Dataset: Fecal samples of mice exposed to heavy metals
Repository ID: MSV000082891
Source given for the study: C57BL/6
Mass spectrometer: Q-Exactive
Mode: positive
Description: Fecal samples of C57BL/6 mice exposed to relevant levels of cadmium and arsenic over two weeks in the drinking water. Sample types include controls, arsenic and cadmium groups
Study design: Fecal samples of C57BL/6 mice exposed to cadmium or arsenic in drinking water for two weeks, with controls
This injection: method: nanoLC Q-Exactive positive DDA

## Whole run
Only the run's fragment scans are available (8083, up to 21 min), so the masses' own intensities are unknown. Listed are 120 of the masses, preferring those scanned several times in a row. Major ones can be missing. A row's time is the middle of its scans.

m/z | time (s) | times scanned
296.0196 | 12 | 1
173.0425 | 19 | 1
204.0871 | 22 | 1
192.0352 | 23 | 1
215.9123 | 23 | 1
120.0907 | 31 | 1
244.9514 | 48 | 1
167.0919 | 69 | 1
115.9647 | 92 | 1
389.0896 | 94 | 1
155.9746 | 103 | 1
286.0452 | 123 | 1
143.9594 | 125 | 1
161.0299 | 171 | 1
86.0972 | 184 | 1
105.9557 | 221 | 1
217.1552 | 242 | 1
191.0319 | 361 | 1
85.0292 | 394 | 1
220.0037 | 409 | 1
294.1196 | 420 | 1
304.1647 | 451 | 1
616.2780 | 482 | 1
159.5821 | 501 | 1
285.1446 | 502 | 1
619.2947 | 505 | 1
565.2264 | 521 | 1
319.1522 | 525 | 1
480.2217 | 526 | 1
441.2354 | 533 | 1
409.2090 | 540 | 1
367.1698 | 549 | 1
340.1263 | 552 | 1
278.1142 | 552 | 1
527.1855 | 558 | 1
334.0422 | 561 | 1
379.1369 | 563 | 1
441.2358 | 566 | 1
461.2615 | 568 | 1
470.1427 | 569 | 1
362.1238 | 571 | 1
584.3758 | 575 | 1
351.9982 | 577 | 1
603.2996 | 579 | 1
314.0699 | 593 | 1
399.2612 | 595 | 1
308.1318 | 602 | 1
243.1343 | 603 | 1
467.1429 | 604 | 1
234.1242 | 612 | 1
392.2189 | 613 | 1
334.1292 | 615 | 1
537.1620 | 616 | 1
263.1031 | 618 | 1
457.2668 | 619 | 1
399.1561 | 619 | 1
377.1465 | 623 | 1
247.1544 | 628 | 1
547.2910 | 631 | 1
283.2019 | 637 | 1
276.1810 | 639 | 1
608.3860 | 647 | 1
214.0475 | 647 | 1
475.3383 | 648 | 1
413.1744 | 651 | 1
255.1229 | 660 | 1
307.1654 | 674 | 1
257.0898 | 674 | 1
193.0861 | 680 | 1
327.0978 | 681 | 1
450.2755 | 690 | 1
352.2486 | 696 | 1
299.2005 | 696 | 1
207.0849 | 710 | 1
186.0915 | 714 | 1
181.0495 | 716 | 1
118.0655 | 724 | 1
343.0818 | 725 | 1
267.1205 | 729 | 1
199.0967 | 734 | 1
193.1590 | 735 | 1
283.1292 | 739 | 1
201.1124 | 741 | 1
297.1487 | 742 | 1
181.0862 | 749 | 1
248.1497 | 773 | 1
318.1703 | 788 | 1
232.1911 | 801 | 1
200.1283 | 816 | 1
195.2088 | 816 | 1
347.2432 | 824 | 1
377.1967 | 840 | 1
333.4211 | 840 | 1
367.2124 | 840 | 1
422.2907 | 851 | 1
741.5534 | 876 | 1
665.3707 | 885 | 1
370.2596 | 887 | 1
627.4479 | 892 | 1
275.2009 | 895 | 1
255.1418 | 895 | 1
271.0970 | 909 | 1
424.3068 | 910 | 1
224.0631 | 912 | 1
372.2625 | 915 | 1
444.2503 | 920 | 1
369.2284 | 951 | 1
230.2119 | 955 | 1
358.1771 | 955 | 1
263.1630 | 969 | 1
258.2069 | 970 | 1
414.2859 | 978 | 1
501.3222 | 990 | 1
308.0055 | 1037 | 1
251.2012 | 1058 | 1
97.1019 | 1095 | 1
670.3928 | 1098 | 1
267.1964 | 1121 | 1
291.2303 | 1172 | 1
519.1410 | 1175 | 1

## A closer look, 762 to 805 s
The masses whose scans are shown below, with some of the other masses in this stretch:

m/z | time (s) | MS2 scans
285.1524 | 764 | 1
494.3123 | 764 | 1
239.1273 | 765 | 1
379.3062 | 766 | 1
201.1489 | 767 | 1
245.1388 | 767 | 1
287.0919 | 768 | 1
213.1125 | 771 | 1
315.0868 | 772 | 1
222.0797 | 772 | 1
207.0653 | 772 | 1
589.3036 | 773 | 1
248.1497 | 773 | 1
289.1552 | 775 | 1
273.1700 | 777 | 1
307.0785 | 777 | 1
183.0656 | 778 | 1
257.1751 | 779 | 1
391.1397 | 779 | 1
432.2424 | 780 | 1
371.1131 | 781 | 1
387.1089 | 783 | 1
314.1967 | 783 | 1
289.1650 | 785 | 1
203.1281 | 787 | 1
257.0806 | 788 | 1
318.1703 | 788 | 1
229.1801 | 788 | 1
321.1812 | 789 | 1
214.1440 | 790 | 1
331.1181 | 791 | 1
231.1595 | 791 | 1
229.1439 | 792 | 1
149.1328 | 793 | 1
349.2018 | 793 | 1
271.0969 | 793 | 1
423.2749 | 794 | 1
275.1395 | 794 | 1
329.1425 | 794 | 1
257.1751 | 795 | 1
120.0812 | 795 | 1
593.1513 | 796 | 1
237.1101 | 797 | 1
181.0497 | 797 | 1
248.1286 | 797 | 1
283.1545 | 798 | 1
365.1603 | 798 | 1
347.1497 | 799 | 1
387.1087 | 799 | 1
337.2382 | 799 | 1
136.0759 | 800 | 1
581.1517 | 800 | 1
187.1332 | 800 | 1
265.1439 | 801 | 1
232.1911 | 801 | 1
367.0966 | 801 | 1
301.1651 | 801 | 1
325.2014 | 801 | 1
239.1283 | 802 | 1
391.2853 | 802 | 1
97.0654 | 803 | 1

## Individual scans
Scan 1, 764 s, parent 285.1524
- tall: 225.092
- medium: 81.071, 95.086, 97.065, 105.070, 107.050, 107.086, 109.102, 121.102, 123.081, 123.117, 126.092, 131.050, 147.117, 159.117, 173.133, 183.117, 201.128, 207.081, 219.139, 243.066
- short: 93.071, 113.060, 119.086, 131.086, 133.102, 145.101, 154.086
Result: Ion formula probably C15H25O3S+.

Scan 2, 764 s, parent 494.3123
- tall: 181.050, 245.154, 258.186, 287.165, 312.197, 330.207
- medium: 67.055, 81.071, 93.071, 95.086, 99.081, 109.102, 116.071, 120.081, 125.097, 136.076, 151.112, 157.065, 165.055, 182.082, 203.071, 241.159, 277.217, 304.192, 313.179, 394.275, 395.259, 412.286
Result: Likely formula C27H43NO7 ([M+H]+, ion C27H44NO7+). (p = 0.86).
Fragment ions: m/z 67.055 C5H7+ | m/z 81.071 C6H9+ | m/z 93.071 C7H9+ | m/z 95.086 C7H11+ | m/z 99.081 C6H11O+ | m/z 109.102 C8H13+ | m/z 116.071 C5H10NO2+ | m/z 120.081 C8H10N+ | m/z 125.097 C8H13O+ | m/z 136.076 C8H10NO+ | m/z 151.112 C10H15O+ | m/z 157.065 C11H9O+ | m/z 165.055 C9H9O3+ | m/z 181.050 C9H9O4+ | m/z 182.082 C9H12NO3+ | m/z 203.071 C12H11O3+ | m/z 241.159 C17H21O+ | m/z 245.154 C16H21O2+ | m/z 258.186 C17H24NO+ | m/z 277.217 C18H29O2+ | m/z 287.165 C18H23O3+ | m/z 304.192 C18H26NO3+ | m/z 330.207 C20H28NO3+ | m/z 394.275 C26H36NO2+ | m/z 395.259 C26H35O3+ | m/z 412.286 C26H38NO3+

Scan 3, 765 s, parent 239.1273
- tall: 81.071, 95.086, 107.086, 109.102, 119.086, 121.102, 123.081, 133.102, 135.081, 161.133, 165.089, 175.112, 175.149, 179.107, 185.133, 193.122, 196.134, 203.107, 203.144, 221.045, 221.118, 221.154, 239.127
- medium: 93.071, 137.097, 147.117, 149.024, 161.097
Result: Composition C13H19O4+; not identified further. This scan alone may not settle the call. (p = 0.92).
Fragment ions: m/z 81.071 C6H9+ | m/z 93.071 C7H9+ | m/z 95.086 C7H11+ | m/z 107.086 C8H11+ | m/z 109.102 C8H13+ | m/z 119.086 C9H11+ | m/z 121.102 C9H13+ | m/z 123.081 C8H11O+ | m/z 133.102 C10H13+ | m/z 135.081 C9H11O+ | m/z 137.097 C9H13O+ | m/z 147.117 C11H15+ | m/z 161.097 C11H13O+ | m/z 161.133 C12H17+ | m/z 175.112 C12H15O+ | m/z 179.107 C11H15O2+ | m/z 203.107 C13H15O2+ | m/z 221.118 C13H17O3+ | m/z 239.127 precursor

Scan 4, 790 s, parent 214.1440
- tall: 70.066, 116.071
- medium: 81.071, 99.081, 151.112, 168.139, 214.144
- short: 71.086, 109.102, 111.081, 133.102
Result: Likely formula C11H19NO3 ([M+H]+, ion C11H20NO3+). (p = 0.97).
Candidates for C11H19NO3 [M+H]+, with the chance of each: 1-(4-methylpentanoyl)pyrrolidine-2-carboxylic acid, CC(C)CCC(=O)N1CCCC1C(=O)O (in silico), p=11% | 1-hexanoylpyrrolidine-2-carboxylic acid, CCCCCC(=O)N1CCCC1C(=O)O, p=8% | other, p=81%
Fragment ions: m/z 70.066 C4H8N+ | m/z 81.071 C6H9+ | m/z 99.081 C6H11O+ | m/z 116.071 C5H10NO2+ | m/z 151.112 C10H15O+ | m/z 168.139 C10H18NO+ | m/z 214.144 precursor

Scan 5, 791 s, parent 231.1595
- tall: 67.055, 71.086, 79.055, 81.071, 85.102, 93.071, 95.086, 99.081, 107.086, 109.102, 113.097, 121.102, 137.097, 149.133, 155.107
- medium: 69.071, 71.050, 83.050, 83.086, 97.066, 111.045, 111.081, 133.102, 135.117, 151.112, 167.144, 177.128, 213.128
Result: Likely formula C12H22O4 ([M+H]+, ion C12H23O4+). (p = 0.96).
Fragment ions: m/z 67.055 C5H7+ | m/z 69.071 C5H9+ | m/z 71.050 C4H7O+ | m/z 71.086 C5H11+ | m/z 79.055 C6H7+ | m/z 81.071 C6H9+ | m/z 83.050 C5H7O+ | m/z 83.086 C6H11+ | m/z 85.102 C6H13+ | m/z 93.071 C7H9+ | m/z 95.086 C7H11+ | m/z 97.066 C6H9O+ | m/z 99.081 C6H11O+ | m/z 107.086 C8H11+ | m/z 109.102 C8H13+ | m/z 111.045 C6H7O2+ | m/z 111.081 C7H11O+ | m/z 113.097 C7H13O+ | m/z 121.102 C9H13+ | m/z 133.102 C10H13+ | m/z 135.117 C10H15+ | m/z 137.097 C9H13O+ | m/z 149.133 C11H17+ | m/z 151.112 C10H15O+ | m/z 155.107 C9H15O2+ | m/z 167.144 C11H19O+ | m/z 177.128 C12H17O+

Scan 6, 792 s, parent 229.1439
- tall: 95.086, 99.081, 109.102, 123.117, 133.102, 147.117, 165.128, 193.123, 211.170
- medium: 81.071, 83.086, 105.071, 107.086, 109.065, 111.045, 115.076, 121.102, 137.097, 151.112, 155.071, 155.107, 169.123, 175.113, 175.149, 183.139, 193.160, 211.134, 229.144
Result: Likely formula C12H20O4 ([M+H]+, ion C12H21O4+). (p = 0.84).
Fragment ions: m/z 81.071 C6H9+ | m/z 83.086 C6H11+ | m/z 95.086 C7H11+ | m/z 99.081 C6H11O+ | m/z 105.071 C8H9+ | m/z 107.086 C8H11+ | m/z 109.065 C7H9O+ | m/z 109.102 C8H13+ | m/z 111.045 C6H7O2+ | m/z 115.076 C6H11O2+ | m/z 121.102 C9H13+ | m/z 123.117 C9H15+ | m/z 133.102 C10H13+ | m/z 137.097 C9H13O+ | m/z 147.117 C11H15+ | m/z 151.112 C10H15O+ | m/z 155.071 C8H11O3+ | m/z 155.107 C9H15O2+ | m/z 165.128 C11H17O+ | m/z 169.123 C10H17O2+ | m/z 175.113 C12H15O+ | m/z 183.139 C11H19O2+ | m/z 193.123 C12H17O2+ | m/z 211.134 C12H19O3+ | m/z 229.144 precursor

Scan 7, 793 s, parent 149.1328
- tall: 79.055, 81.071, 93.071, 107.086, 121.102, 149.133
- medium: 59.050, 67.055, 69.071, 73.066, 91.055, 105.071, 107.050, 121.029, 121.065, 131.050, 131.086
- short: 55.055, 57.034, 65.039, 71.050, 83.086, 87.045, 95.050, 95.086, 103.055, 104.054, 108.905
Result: Composition C11H17+; not identified further. (p = 1.00).
Fragment ions: m/z 55.055 C4H7+ | m/z 65.039 C5H5+ | m/z 67.055 C5H7+ | m/z 69.071 C5H9+ | m/z 79.055 C6H7+ | m/z 81.071 C6H9+ | m/z 83.086 C6H11+ | m/z 91.055 C7H7+ | m/z 93.071 C7H9+ | m/z 95.086 C7H11+ | m/z 105.071 C8H9+ | m/z 107.086 C8H11+ | m/z 121.102 C9H13+ | m/z 149.133 precursor

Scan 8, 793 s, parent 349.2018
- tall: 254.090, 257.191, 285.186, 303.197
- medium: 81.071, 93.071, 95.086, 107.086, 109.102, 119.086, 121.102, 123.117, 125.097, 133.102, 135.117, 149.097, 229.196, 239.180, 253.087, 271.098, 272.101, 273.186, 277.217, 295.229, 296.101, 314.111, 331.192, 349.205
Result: Likely formula C20H28O5 ([M+H]+, ion C20H29O5+). (p = 0.95).
Fragment ions: m/z 81.071 C6H9+ | m/z 93.071 C7H9+ | m/z 95.086 C7H11+ | m/z 107.086 C8H11+ | m/z 109.102 C8H13+ | m/z 119.086 C9H11+ | m/z 121.102 C9H13+ | m/z 123.117 C9H15+ | m/z 125.097 C8H13O+ | m/z 133.102 C10H13+ | m/z 135.117 C10H15+ | m/z 149.097 C10H13O+ | m/z 229.196 C17H25+ | m/z 239.180 C18H23+ | m/z 257.191 C18H25O+ | m/z 273.186 C18H25O2+ | m/z 277.217 C18H29O2+ | m/z 285.186 C19H25O2+ | m/z 303.197 C19H27O3+ | m/z 331.192 C20H27O4+ | m/z 349.205 precursor

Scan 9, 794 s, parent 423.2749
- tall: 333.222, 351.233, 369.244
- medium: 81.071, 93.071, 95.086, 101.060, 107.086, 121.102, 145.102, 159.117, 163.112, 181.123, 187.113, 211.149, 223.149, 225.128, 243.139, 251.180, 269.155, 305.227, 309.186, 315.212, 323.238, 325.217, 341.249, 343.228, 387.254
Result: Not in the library, but it fragments like 3a-7,12-diketo-cholanic-acid (CC(CCC(=O)O)C1CCC2C3C(=O)CC4CC(O)CCC4(C)C3CC(=O)C12C) offset by +18.0106 = +H2O. That gives C24H39O6+. The formula is firmer than the structure.
Fragment ions: m/z 93.071 C7H9+ | m/z 95.086 C7H11+ | m/z 107.086 C8H11+ | m/z 121.102 C9H13+ | m/z 145.102 C11H13+ | m/z 159.117 C12H15+ | m/z 163.112 C11H15O+ | m/z 181.123 C11H17O2+ | m/z 187.113 C13H15O+ | m/z 211.149 C16H19+ | m/z 223.149 C17H19+ | m/z 225.128 C16H17O+ | m/z 305.227 C23H29+ | m/z 309.186 C21H25O2+ | m/z 323.238 C23H31O+ | m/z 333.222 C24H29O+ | m/z 341.249 C23H33O2+ | m/z 351.233 C24H31O2+ | m/z 369.244 C24H33O3+ | m/z 387.254 C24H35O4+

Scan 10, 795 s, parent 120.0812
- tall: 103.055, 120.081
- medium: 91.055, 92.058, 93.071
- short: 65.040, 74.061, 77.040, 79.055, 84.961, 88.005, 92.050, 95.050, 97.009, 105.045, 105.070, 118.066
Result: Composition C8H10N+; not identified further. (p = 1.00).
Fragment ions: m/z 65.040 C5H5+ | m/z 77.040 C6H5+ | m/z 79.055 C6H7+ | m/z 91.055 C7H7+ | m/z 92.050 C6H6N+ | m/z 93.071 C7H9+ | m/z 103.055 C8H7+ | m/z 120.081 precursor

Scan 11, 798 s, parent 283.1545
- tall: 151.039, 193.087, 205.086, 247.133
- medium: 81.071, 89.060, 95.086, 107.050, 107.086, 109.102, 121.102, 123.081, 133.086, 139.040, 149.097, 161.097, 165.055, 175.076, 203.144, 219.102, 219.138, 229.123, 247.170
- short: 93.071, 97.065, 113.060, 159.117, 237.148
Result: Likely formula C15H22O5 ([M+H]+, ion C15H23O5+). (p = 0.83).
Fragment ions: m/z 81.071 C6H9+ | m/z 89.060 C4H9O2+ | m/z 93.071 C7H9+ | m/z 95.086 C7H11+ | m/z 107.050 C7H7O+ | m/z 107.086 C8H11+ | m/z 109.102 C8H13+ | m/z 113.060 C6H9O2+ | m/z 121.102 C9H13+ | m/z 123.081 C8H11O+ | m/z 133.086 C6H13O3+ | m/z 139.040 C7H7O3+ | m/z 149.097 C10H13O+ | m/z 151.039 C8H7O3+ | m/z 159.117 C12H15+ | m/z 161.097 C11H13O+ | m/z 165.055 C9H9O3+ | m/z 193.087 C11H13O3+ | m/z 203.144 C14H19O+ | m/z 205.086 C12H13O3+ | m/z 219.102 C13H15O3+ | m/z 219.138 C14H19O2+ | m/z 229.123 C15H17O2+ | m/z 247.133 C15H19O3+

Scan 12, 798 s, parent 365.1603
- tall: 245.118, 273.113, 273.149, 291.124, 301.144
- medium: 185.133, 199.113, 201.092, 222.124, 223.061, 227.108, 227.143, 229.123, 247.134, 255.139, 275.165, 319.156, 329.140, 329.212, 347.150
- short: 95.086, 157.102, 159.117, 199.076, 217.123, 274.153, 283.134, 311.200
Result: Likely formula C19H24O7 ([M+H]+, ion C19H25O7+). (p = 0.87).
Fragment ions: m/z 159.117 C12H15+ | m/z 185.133 C14H17+ | m/z 199.113 C14H15O+ | m/z 201.092 C13H13O2+ | m/z 223.061 C11H11O5+ | m/z 227.108 C15H15O2+ | m/z 227.143 C16H19O+ | m/z 229.123 C15H17O2+ | m/z 245.118 C15H17O3+ | m/z 247.134 C15H19O3+ | m/z 255.139 C17H19O2+ | m/z 273.113 C16H17O4+ | m/z 273.149 C17H21O3+ | m/z 275.165 C17H23O3+ | m/z 283.134 C18H19O3+ | m/z 291.124 C16H19O5+ | m/z 301.144 C18H21O4+ | m/z 319.156 C18H23O5+ | m/z 329.140 C19H21O5+ | m/z 347.150 C19H23O6+

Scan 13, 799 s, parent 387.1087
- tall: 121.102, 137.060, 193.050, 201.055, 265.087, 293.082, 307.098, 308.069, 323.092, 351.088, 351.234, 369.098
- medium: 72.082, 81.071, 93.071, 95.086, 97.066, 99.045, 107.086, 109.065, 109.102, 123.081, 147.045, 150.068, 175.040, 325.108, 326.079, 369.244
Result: Ion C20H19O8+; neutral C20H18O8, RDBE 12; structure open.
Fragment ions: m/z 81.071 C6H9+ | m/z 93.071 C7H9+ | m/z 95.086 C7H11+ | m/z 97.066 C6H9O+ | m/z 99.045 C5H7O2+ | m/z 107.086 C8H11+ | m/z 109.065 C7H9O+ | m/z 109.102 C8H13+ | m/z 121.102 C9H13+ | m/z 123.081 C8H11O+ | m/z 137.060 C8H9O2+ | m/z 147.045 C9H7O2+ | m/z 150.068 C9H10O2+• | m/z 175.040 C10H7O3+ | m/z 193.050 C10H9O4+ | m/z 201.055 C12H9O3+ | m/z 265.087 C17H13O3+ | m/z 293.082 C18H13O4+ | m/z 307.098 C19H15O4+ | m/z 308.069 C18H12O5+• | m/z 323.092 C19H15O5+ | m/z 325.108 C19H17O5+ | m/z 326.079 C18H14O6+• | m/z 351.088 C20H15O6+ | m/z 369.098 C20H17O7+

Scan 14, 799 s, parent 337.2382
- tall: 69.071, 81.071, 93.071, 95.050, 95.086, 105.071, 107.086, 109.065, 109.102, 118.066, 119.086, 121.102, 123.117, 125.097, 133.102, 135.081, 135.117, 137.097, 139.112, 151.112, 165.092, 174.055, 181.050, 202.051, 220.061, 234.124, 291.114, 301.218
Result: Composition C20H33O4+; not identified further. (p = 1.00).
Fragment ions: m/z 69.071 C5H9+ | m/z 81.071 C6H9+ | m/z 93.071 C7H9+ | m/z 95.050 C6H7O+ | m/z 95.086 C7H11+ | m/z 105.071 C8H9+ | m/z 107.086 C8H11+ | m/z 109.065 C7H9O+ | m/z 109.102 C8H13+ | m/z 119.086 C9H11+ | m/z 121.102 C9H13+ | m/z 123.117 C9H15+ | m/z 125.097 C8H13O+ | m/z 133.102 C10H13+ | m/z 135.081 C9H11O+ | m/z 135.117 C10H15+ | m/z 137.097 C9H13O+ | m/z 139.112 C9H15O+ | m/z 151.112 C10H15O+ | m/z 165.092 C10H13O2+ | m/z 181.050 C9H9O4+ | m/z 301.218 C20H29O2+

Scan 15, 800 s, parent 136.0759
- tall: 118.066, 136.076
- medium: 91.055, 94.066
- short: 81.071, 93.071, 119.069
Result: Composition C8H10NO+; not identified further. (p = 1.00).
Fragment ions: m/z 91.055 C7H7+ | m/z 94.066 C6H8N+ | m/z 118.066 C8H8N+ | m/z 136.076 precursor

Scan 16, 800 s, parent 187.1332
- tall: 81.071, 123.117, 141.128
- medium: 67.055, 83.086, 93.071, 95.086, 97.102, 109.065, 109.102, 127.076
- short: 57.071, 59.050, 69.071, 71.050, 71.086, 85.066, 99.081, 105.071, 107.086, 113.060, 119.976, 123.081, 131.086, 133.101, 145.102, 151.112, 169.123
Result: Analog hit: 3-hydroxy-8-undecenoic acid | CCC=CCCCCC(O)CC(=O)O | [M+H]+ | delta -14.0157 | -CH2. Ion C10H19O3+, neutral C10H18O3. The link is tentative.
Fragment ions: m/z 57.071 C4H9+ | m/z 59.050 C3H7O+ | m/z 67.055 C5H7+ | m/z 69.071 C5H9+ | m/z 71.050 C4H7O+ | m/z 71.086 C5H11+ | m/z 81.071 C6H9+ | m/z 83.086 C6H11+ | m/z 85.066 C5H9O+ | m/z 93.071 C7H9+ | m/z 95.086 C7H11+ | m/z 97.102 C7H13+ | m/z 105.071 C8H9+ | m/z 107.086 C8H11+ | m/z 109.065 C7H9O+ | m/z 109.102 C8H13+ | m/z 113.060 C6H9O2+ | m/z 123.081 C8H11O+ | m/z 123.117 C9H15+ | m/z 127.076 C7H11O2+ | m/z 133.101 C10H13+ | m/z 141.128 C9H17O+ | m/z 151.112 C10H15O+ | m/z 169.123 C10H17O2+

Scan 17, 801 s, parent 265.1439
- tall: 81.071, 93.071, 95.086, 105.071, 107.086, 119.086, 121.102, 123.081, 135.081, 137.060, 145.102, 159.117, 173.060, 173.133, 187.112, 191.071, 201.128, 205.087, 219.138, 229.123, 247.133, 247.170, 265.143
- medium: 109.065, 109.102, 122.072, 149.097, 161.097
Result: Likely formula C15H20O4 ([M+H]+, ion C15H21O4+). (p = 0.84).
Fragment ions: m/z 81.071 C6H9+ | m/z 93.071 C7H9+ | m/z 95.086 C7H11+ | m/z 105.071 C8H9+ | m/z 107.086 C8H11+ | m/z 109.065 C7H9O+ | m/z 109.102 C8H13+ | m/z 119.086 C9H11+ | m/z 121.102 C9H13+ | m/z 123.081 C8H11O+ | m/z 135.081 C9H11O+ | m/z 137.060 C8H9O2+ | m/z 145.102 C11H13+ | m/z 149.097 C10H13O+ | m/z 159.117 C12H15+ | m/z 161.097 C11H13O+ | m/z 173.133 C13H17+ | m/z 187.112 C13H15O+ | m/z 191.071 C11H11O3+ | m/z 201.128 C14H17O+ | m/z 205.087 C12H13O3+ | m/z 229.123 C15H17O2+ | m/z 247.133 C15H19O3+ | m/z 265.143 precursor

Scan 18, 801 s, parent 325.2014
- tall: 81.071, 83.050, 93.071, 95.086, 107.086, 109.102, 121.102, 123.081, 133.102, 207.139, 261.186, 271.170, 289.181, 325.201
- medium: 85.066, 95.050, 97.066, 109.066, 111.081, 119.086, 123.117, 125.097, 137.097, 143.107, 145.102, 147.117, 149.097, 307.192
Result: Composition C18H29O5+; not identified further. (p = 1.00).
Fragment ions: m/z 81.071 C6H9+ | m/z 83.050 C5H7O+ | m/z 85.066 C5H9O+ | m/z 93.071 C7H9+ | m/z 95.050 C6H7O+ | m/z 95.086 C7H11+ | m/z 97.066 C6H9O+ | m/z 107.086 C8H11+ | m/z 109.066 C7H9O+ | m/z 109.102 C8H13+ | m/z 111.081 C7H11O+ | m/z 119.086 C9H11+ | m/z 121.102 C9H13+ | m/z 123.081 C8H11O+ | m/z 123.117 C9H15+ | m/z 125.097 C8H13O+ | m/z 133.102 C10H13+ | m/z 137.097 C9H13O+ | m/z 143.107 C8H15O2+ | m/z 145.102 C11H13+ | m/z 147.117 C11H15+ | m/z 149.097 C10H13O+ | m/z 207.139 C13H19O2+ | m/z 261.186 C17H25O2+ | m/z 271.170 C18H23O2+ | m/z 289.181 C18H25O3+ | m/z 307.192 C18H27O4+ | m/z 325.201 precursor

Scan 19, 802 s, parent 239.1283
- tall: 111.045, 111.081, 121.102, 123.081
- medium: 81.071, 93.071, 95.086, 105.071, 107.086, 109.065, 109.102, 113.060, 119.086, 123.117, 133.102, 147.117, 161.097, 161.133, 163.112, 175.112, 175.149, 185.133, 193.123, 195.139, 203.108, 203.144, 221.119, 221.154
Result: Composition C13H19O4+; not identified further. (p = 0.96).
Fragment ions: m/z 81.071 C6H9+ | m/z 93.071 C7H9+ | m/z 95.086 C7H11+ | m/z 105.071 C8H9+ | m/z 107.086 C8H11+ | m/z 109.065 C7H9O+ | m/z 109.102 C8H13+ | m/z 111.045 C6H7O2+ | m/z 111.081 C7H11O+ | m/z 113.060 C6H9O2+ | m/z 119.086 C9H11+ | m/z 121.102 C9H13+ | m/z 123.081 C8H11O+ | m/z 123.117 C9H15+ | m/z 133.102 C10H13+ | m/z 147.117 C11H15+ | m/z 161.097 C11H13O+ | m/z 161.133 C12H17+ | m/z 163.112 C11H15O+ | m/z 175.112 C12H15O+ | m/z 193.123 C12H17O2+ | m/z 195.139 C12H19O2+ | m/z 203.108 C13H15O2+ | m/z 221.119 C13H17O3+

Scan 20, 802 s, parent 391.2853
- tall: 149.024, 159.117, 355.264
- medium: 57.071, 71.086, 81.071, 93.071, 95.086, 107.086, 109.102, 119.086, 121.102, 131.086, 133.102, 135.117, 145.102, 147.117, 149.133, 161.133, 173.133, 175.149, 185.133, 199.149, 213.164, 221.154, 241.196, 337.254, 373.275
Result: Composition C24H39O4+; not identified further. (p = 0.99).
Fragment ions: m/z 57.071 C4H9+ | m/z 71.086 C5H11+ | m/z 81.071 C6H9+ | m/z 93.071 C7H9+ | m/z 95.086 C7H11+ | m/z 107.086 C8H11+ | m/z 109.102 C8H13+ | m/z 119.086 C9H11+ | m/z 121.102 C9H13+ | m/z 131.086 C10H11+ | m/z 133.102 C10H13+ | m/z 135.117 C10H15+ | m/z 145.102 C11H13+ | m/z 147.117 C11H15+ | m/z 149.024 C8H5O3+ | m/z 149.133 C11H17+ | m/z 159.117 C12H15+ | m/z 161.133 C12H17+ | m/z 173.133 C13H17+ | m/z 175.149 C13H19+ | m/z 185.133 C14H17+ | m/z 199.149 C15H19+ | m/z 213.164 C16H21+ | m/z 221.154 C14H21O2+ | m/z 241.196 C18H25+ | m/z 337.254 C24H33O+ | m/z 355.264 C24H35O2+ | m/z 373.275 C24H37O3+

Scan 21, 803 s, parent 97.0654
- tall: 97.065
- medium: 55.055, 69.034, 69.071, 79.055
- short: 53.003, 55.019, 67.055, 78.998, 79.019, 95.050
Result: Composition C6H9O+; not identified further. (p = 1.00).
Fragment ions: m/z 53.003 C3HO+ | m/z 55.019 C3H3O+ | m/z 55.055 C4H7+ | m/z 67.055 C5H7+ | m/z 69.034 C4H5O+ | m/z 69.071 C5H9+ | m/z 79.055 C6H7+ | m/z 97.065 precursor

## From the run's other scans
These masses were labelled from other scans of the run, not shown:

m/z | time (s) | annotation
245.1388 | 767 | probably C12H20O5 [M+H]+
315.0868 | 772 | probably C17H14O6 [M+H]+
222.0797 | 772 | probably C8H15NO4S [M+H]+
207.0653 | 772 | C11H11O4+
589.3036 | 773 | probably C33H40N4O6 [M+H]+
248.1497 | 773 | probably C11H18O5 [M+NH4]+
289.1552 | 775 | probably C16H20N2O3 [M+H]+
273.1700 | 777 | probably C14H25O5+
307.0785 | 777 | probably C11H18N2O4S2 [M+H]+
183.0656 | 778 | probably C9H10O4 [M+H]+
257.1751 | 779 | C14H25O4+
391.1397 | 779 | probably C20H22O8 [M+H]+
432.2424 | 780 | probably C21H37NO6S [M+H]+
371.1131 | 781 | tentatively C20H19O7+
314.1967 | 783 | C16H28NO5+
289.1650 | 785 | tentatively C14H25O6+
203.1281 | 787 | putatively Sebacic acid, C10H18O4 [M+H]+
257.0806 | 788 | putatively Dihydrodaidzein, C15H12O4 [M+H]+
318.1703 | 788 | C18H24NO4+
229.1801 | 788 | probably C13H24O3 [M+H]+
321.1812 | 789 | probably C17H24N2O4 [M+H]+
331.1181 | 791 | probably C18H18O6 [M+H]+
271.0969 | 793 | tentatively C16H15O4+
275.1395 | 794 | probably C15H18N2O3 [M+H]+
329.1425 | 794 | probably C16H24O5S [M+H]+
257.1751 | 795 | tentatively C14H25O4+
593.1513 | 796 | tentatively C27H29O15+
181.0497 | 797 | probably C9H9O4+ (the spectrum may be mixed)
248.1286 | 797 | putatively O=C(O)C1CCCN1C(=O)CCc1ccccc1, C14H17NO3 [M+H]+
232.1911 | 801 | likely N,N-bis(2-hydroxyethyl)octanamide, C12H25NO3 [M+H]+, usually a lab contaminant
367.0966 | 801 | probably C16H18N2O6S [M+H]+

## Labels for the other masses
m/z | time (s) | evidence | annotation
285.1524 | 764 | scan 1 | tentatively C15H25O3S+
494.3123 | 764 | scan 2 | probably C27H43NO7 [M+H]+
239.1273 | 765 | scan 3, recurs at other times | probably C13H19O4+ (perhaps background, or a peak's tail)
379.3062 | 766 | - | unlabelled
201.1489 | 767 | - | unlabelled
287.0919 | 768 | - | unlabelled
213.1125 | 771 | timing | probably [M+H-H2O]+ of the molecule that gives 248.1497 (C11H18O5)
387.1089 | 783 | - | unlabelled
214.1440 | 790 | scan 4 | probably C11H19NO3 [M+H]+
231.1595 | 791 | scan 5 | probably C12H22O4 [M+H]+
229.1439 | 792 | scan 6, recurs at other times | probably C12H20O4 [M+H]+ (perhaps background, or a peak's tail)
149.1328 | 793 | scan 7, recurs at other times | C11H17+ (perhaps background, or a peak's tail)
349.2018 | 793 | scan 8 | probably C20H28O5 [M+H]+
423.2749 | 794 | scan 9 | C24H39O6+
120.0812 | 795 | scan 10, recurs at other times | C8H10N+ (perhaps background, or a peak's tail)
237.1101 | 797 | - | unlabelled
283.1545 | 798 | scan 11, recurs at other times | probably C15H22O5 [M+H]+ (perhaps background, or a peak's tail)
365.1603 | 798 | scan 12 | probably C19H24O7 [M+H]+
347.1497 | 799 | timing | probably [M+H-H2O]+ of the molecule that gives 365.1603 (C19H24O7)
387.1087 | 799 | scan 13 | C20H19O8+
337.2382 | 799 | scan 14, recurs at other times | C20H33O4+ (perhaps background, or a peak's tail)
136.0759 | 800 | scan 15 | C8H10NO+
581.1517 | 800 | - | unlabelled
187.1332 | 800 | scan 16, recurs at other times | probably C10H18O3 [M+H]+ (perhaps background, or a peak's tail)
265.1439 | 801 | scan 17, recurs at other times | probably C15H20O4 [M+H]+ (perhaps background, or a peak's tail)
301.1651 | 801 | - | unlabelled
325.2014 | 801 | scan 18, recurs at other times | C18H29O5+ (perhaps background, or a peak's tail)
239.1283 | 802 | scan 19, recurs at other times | C13H19O4+ (perhaps background, or a peak's tail)
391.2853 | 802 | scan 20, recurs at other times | C24H39O4+ (perhaps background, or a peak's tail)
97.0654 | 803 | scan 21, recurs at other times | C6H9O+ (perhaps background, or a peak's tail)

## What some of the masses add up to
- At 773 s, 2 masses probably come from one molecule, C11H18O5: 248.1497 [M+NH4]+ and 213.1125 [M+H-H2O]+.
- At 798 s, 2 masses probably come from one molecule, C19H24O7: 365.1603 [M+H]+ and 347.1497 [M+H-H2O]+.